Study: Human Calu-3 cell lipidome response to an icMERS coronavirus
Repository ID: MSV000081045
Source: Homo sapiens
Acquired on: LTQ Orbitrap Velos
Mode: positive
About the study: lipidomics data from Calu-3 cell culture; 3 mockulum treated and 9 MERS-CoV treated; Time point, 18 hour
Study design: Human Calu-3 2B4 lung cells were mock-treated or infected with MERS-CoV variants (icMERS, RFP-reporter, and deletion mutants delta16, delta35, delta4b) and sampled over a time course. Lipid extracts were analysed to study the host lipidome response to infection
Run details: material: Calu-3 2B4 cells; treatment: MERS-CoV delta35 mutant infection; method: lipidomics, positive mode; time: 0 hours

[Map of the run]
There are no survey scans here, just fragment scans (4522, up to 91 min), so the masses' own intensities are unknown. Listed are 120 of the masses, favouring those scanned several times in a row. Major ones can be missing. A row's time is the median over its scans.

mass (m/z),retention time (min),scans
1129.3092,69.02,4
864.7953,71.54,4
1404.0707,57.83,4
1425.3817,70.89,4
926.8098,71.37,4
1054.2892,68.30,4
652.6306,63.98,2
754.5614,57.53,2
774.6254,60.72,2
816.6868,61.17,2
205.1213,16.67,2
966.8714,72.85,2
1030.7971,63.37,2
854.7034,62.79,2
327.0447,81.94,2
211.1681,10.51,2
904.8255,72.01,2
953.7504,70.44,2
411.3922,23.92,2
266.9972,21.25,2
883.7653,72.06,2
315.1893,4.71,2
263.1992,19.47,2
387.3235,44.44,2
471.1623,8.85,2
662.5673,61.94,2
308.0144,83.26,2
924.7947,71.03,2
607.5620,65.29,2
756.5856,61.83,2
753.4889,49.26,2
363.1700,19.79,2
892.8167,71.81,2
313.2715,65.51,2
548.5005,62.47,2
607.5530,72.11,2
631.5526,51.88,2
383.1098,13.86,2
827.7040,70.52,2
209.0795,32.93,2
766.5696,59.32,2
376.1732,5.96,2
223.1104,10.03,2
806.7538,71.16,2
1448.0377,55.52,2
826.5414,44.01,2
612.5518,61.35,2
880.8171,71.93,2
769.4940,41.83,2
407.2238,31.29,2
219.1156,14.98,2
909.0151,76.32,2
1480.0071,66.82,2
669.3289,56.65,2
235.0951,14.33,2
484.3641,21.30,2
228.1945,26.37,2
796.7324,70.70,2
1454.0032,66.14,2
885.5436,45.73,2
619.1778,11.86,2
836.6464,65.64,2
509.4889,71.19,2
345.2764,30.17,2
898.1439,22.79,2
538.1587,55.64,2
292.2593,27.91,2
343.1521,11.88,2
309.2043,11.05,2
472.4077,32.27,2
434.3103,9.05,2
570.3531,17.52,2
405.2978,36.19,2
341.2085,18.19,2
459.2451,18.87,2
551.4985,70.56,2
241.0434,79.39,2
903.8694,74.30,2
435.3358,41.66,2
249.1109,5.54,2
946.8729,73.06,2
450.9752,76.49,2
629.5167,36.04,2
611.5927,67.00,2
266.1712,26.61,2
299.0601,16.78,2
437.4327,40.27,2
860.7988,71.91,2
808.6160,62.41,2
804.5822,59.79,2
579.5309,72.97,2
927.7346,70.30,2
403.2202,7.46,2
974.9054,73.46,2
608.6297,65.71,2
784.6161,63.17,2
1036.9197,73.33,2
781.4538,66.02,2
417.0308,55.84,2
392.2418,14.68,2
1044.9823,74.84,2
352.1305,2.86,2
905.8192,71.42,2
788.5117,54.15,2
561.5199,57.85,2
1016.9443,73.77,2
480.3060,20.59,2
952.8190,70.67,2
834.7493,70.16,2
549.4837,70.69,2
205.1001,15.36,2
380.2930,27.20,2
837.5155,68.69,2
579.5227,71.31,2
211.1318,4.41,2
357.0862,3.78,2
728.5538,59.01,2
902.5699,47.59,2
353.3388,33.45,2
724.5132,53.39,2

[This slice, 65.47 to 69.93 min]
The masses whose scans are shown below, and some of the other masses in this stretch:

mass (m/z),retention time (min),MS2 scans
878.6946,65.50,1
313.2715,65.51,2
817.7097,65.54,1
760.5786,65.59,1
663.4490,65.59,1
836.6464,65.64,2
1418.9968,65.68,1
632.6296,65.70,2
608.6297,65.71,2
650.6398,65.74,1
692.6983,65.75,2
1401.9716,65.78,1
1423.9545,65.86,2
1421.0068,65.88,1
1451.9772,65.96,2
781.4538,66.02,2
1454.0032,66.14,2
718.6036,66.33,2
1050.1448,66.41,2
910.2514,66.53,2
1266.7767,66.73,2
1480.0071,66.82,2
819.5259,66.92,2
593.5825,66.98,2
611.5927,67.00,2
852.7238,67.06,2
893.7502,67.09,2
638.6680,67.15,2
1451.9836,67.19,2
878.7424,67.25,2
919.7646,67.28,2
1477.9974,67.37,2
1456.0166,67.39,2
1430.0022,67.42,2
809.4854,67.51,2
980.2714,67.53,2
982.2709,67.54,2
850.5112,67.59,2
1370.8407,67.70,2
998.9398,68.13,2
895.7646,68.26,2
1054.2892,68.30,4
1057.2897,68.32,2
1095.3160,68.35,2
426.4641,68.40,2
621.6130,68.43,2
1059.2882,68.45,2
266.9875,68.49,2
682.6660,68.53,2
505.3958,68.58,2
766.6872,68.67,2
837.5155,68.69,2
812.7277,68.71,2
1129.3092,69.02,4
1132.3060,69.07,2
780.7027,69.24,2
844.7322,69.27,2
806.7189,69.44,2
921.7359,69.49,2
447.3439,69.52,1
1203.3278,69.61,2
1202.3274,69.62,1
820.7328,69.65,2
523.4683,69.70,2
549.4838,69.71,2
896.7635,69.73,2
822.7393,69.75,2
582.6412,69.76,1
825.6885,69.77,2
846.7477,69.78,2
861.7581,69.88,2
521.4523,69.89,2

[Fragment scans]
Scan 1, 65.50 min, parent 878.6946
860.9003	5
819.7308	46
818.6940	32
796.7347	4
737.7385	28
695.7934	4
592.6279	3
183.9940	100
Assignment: Tentatively the lipid PC 44:3 (C52H98NO8P, [M+H-H2O]+). Confidence 0.60.

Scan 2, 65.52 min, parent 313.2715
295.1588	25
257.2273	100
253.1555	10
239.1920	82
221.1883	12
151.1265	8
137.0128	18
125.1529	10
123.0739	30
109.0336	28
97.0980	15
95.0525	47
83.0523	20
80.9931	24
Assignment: The ion is C19H37O3+. This scan alone may not settle the call. Much of the strong signal is not assigned to this ion.

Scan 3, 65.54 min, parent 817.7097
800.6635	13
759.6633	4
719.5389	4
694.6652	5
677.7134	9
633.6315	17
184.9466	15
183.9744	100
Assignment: Ion formula probably C47H98N2O6P+. This ion alone may not settle the call.

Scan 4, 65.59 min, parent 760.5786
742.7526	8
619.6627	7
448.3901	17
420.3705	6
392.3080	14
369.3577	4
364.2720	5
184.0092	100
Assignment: Ion formula probably C42H83NO8P+.

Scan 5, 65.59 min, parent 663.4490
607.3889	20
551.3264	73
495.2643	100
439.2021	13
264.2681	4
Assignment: [M+H]+ of C42H63O4P; probably Tris(2,4-di-tert-butylphenyl)phosphate, CC(C)(C)c1ccc(OP(=O)(Oc2ccc(C(C)(C)C)cc2C(C)(C)C)Oc2ccc(C(C)(C)C)cc2C(C)(C)C)c(C(C)(C)C)c1 or a near isomer. Confidence 0.75.
Peak assignments:
- 439.2021: C26H32O4P+
- 495.2643: C30H40O4P+
- 551.3264: C34H48O4P+
- 607.3889: C38H56O4P+
Structure candidates for C42H63O4P [M+H]+, most likely first:
- Tris(2,4-di-tert-butylphenyl)phosphate, CC(C)(C)c1ccc(OP(=O)(Oc2ccc(C(C)(C)C)cc2C(C)(C)C)Oc2ccc(C(C)(C)C)cc2C(C)(C)C)c(C(C)(C)C)c1: 0.40
- tris(3,5-ditert-butylphenyl) phosphate, CC(C)(C)c1cc(OP(=O)(Oc2cc(C(C)(C)C)cc(C(C)(C)C)c2)Oc2cc(C(C)(C)C)cc(C(C)(C)C)c2)cc(C(C)(C)C)c1: 0.04
- none of these: 0.56

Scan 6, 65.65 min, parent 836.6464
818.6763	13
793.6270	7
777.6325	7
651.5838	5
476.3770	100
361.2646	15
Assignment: The ion is C49H91NO7P+. Confidence 0.96. Class: Glycerophospholipids. This scan alone may not settle the call.

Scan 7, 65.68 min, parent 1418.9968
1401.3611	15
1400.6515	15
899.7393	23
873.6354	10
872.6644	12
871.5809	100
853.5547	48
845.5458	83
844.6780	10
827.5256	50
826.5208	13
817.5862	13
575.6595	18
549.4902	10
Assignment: Ion formula probably C77H146NO17P2+. Much of the strong signal is not assigned to this ion.

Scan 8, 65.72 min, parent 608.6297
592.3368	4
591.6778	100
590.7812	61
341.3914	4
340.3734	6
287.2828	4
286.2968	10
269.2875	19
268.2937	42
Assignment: Ion formula probably C40H82NO2+. Much of the strong signal is not assigned to this ion.

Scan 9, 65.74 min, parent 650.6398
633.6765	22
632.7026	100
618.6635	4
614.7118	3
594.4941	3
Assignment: Ion formula probably C42H84NO3+. This scan alone may not settle the call.

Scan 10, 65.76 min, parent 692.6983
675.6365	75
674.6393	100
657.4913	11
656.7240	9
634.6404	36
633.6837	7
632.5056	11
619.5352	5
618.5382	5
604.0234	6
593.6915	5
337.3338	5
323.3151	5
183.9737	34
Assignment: Likely inorganic or metal-containing ion. Confidence 0.65.

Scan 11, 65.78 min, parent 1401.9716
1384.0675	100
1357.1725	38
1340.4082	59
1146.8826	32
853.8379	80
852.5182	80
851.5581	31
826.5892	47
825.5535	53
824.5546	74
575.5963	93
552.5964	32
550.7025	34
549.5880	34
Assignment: Ion formula probably C77H143O17P2+. This ion alone may not settle the call. Much of the strong signal is not assigned to this ion.

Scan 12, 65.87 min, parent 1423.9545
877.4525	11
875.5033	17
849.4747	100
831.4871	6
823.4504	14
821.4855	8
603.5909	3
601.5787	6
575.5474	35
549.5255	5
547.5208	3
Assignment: Ion formula probably C77H142NaO17P2+. This scan alone may not settle the call. Much of the strong signal is not assigned to this ion.

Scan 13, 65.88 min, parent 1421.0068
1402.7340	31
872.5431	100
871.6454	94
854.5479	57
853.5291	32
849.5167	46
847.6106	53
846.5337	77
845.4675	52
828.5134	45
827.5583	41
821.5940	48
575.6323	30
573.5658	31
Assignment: Ion formula probably C77H146NO17P2+. The selected precursor is its M+2 isotope peak.

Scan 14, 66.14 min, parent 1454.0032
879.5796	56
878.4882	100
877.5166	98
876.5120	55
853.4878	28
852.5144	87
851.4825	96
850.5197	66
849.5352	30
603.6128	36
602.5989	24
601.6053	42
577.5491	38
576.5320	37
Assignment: Ion formula probably C81H147O17P2+. This ion alone may not settle the call. Much of the strong signal is not assigned to this ion.

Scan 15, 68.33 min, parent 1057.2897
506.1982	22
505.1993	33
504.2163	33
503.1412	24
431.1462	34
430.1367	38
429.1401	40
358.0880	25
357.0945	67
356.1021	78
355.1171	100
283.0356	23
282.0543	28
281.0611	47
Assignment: Likely siloxane background ion. This scan alone may not settle the call. Confidence 0.93.

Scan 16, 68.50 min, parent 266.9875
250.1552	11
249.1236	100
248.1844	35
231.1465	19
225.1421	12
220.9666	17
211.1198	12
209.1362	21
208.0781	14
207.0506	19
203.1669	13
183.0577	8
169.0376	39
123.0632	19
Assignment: Likely inorganic or metal-containing ion. This scan alone may not settle the call. Confidence 0.78.

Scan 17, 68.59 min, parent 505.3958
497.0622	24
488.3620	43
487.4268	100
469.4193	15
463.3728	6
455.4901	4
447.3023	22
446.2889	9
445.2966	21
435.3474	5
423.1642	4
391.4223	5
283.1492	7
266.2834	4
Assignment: Ion formula probably C30H53N2O4+. This scan alone may not settle the call.

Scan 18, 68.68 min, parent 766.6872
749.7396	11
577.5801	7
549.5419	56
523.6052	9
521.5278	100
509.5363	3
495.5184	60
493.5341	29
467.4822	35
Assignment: Likely formula C47H88O6 ([M+NH4]+, ion C47H92NO6+). This scan alone may not settle the call. Confidence 0.93.
Peak assignments:
- 467.4822: C31H63O2+
- 493.5341: C34H69O+
- 521.5278: C35H69O2+

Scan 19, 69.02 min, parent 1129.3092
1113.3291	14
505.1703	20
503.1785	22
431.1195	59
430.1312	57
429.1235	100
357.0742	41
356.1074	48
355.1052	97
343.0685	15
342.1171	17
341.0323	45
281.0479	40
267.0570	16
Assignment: Likely siloxane background ion. This scan alone may not settle the call. Confidence 0.93.

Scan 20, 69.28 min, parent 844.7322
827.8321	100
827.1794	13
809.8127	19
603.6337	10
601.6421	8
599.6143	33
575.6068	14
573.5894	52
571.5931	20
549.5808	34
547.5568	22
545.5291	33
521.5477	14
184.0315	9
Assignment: Ion formula probably C53H98NO6+.

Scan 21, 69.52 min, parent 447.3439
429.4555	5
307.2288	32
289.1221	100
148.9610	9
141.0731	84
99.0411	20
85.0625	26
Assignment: Ion formula probably C28H47O4+. This scan alone may not settle the call. Much of the strong signal is not assigned to this ion.

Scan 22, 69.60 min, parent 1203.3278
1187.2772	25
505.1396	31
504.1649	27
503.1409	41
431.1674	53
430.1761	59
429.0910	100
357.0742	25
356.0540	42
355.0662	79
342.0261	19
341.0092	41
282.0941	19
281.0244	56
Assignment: Likely siloxane background ion. This scan alone may not settle the call. Confidence 0.93.

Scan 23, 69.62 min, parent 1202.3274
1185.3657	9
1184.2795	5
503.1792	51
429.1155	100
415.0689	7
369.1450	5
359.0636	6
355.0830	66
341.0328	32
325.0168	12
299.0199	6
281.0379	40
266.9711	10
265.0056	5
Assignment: Likely siloxane background ion. This scan alone may not settle the call. Confidence 0.93.

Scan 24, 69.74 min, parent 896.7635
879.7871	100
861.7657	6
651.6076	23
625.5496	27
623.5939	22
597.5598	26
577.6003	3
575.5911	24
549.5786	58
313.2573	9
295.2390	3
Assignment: Ion formula probably C57H102NO6+.

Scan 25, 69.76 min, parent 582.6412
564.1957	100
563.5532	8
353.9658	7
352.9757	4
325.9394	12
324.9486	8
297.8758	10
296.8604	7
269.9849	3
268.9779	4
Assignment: Likely inorganic or metal-containing ion. Confidence 0.65.

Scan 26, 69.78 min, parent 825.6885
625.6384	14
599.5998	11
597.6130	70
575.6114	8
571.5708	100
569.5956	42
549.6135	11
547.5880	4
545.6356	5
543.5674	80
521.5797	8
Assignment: The ion is C51H94NaO6+. This scan alone may not settle the call.

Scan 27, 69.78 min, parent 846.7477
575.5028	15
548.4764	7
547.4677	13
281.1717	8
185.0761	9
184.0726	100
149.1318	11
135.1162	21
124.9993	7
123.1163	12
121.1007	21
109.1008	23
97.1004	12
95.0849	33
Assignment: Small ions: 149.1318 C11H17+, 135.1162 C10H15+, 123.1163 C9H15+, 121.1007 C9H13+, 109.1008 C8H13+, 97.1004 C7H13+, 95.0849 C7H11+. Formula: undetermined. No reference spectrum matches.

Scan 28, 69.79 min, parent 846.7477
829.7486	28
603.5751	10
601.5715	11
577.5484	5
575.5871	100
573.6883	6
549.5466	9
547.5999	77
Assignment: The ion is C53H100NO6+. This scan alone may not settle the call.

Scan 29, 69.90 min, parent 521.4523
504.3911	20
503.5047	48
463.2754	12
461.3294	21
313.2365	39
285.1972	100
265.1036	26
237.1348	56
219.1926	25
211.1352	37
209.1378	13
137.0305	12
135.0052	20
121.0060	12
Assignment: The ion is C33H61O4+. This scan alone may not settle the call.

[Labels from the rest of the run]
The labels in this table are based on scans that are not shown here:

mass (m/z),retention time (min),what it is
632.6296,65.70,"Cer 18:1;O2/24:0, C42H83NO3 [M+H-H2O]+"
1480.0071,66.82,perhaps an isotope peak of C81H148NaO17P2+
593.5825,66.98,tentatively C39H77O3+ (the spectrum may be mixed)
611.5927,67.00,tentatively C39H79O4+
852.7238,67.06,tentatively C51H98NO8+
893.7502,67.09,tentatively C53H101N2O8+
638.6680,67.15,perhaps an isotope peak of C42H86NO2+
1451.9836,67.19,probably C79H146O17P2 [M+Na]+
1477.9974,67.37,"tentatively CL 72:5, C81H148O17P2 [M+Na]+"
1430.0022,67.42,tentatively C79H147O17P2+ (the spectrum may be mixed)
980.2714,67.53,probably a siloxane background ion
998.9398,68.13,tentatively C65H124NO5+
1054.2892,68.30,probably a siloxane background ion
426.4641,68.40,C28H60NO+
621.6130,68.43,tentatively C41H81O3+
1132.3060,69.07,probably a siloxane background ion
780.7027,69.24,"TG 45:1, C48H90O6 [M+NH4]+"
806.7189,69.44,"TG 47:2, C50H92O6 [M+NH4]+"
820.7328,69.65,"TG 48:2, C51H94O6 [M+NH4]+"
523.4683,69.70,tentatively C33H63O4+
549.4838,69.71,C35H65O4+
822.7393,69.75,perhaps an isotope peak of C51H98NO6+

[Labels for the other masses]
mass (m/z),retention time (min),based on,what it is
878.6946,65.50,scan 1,"tentatively PC 44:3, C52H98NO8P [M+H-H2O]+"
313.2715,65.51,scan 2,probably C19H37O3+ (the spectrum may be mixed)
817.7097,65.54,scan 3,tentatively C47H98N2O6P+
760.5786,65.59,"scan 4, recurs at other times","tentatively C42H83NO8P+ (perhaps background, or a peak's tail)"
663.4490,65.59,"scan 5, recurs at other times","likely Tris(2,4-di-tert-butylphenyl)phosphate or an isomer, C42H63O4P [M+H]+, usually a lab contaminant (perhaps background, or a peak's tail)"
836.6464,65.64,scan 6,probably C49H91NO7P+
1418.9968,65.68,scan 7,tentatively C77H146NO17P2+ (the spectrum may be mixed)
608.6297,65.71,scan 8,tentatively C40H82NO2+ (the spectrum may be mixed)
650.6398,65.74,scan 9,tentatively C42H84NO3+
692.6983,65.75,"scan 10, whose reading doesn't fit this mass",no label
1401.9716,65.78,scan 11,tentatively C77H143O17P2+ (the spectrum may be mixed)
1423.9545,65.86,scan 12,tentatively C77H142NaO17P2+ (the spectrum may be mixed)
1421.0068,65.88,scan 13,perhaps an isotope peak of C77H146NO17P2+
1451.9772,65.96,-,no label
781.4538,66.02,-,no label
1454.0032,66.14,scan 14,tentatively C81H147O17P2+ (the spectrum may be mixed)
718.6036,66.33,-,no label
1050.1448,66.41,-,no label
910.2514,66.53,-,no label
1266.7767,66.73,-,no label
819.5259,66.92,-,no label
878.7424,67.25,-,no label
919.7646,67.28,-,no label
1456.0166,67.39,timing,probably [M+H]+ of the molecule that gives 1477.9974 (tentatively CL 72:5)
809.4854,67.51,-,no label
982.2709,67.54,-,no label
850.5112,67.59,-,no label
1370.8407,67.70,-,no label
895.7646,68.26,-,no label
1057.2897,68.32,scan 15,probably a siloxane background ion
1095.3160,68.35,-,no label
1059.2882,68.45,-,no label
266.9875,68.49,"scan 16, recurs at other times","probably an inorganic or metal-containing ion (perhaps background, or a peak's tail)"
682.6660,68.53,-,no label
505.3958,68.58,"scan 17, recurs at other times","tentatively C30H53N2O4+ (perhaps background, or a peak's tail)"
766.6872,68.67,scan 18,probably C47H88O6 [M+NH4]+
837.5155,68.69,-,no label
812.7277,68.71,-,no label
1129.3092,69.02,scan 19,probably a siloxane background ion
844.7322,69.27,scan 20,tentatively C53H98NO6+
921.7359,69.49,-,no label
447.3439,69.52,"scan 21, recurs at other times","tentatively C28H47O4+ (the spectrum may be mixed) (perhaps background, or a peak's tail)"
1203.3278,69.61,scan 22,probably a siloxane background ion
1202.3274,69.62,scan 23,probably a siloxane background ion
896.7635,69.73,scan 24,tentatively C57H102NO6+
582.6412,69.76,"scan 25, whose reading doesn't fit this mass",no label
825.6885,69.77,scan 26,probably C51H94NaO6+
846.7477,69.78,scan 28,probably C53H100NO6+
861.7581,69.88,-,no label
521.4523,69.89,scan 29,probably C33H61O4+

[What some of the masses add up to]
- At 67.37 min, 2 masses probably come from one molecule, tentatively CL 72:5 (C81H148O17P2): 1477.9974 [M+Na]+ and 1456.0166 [M+H]+.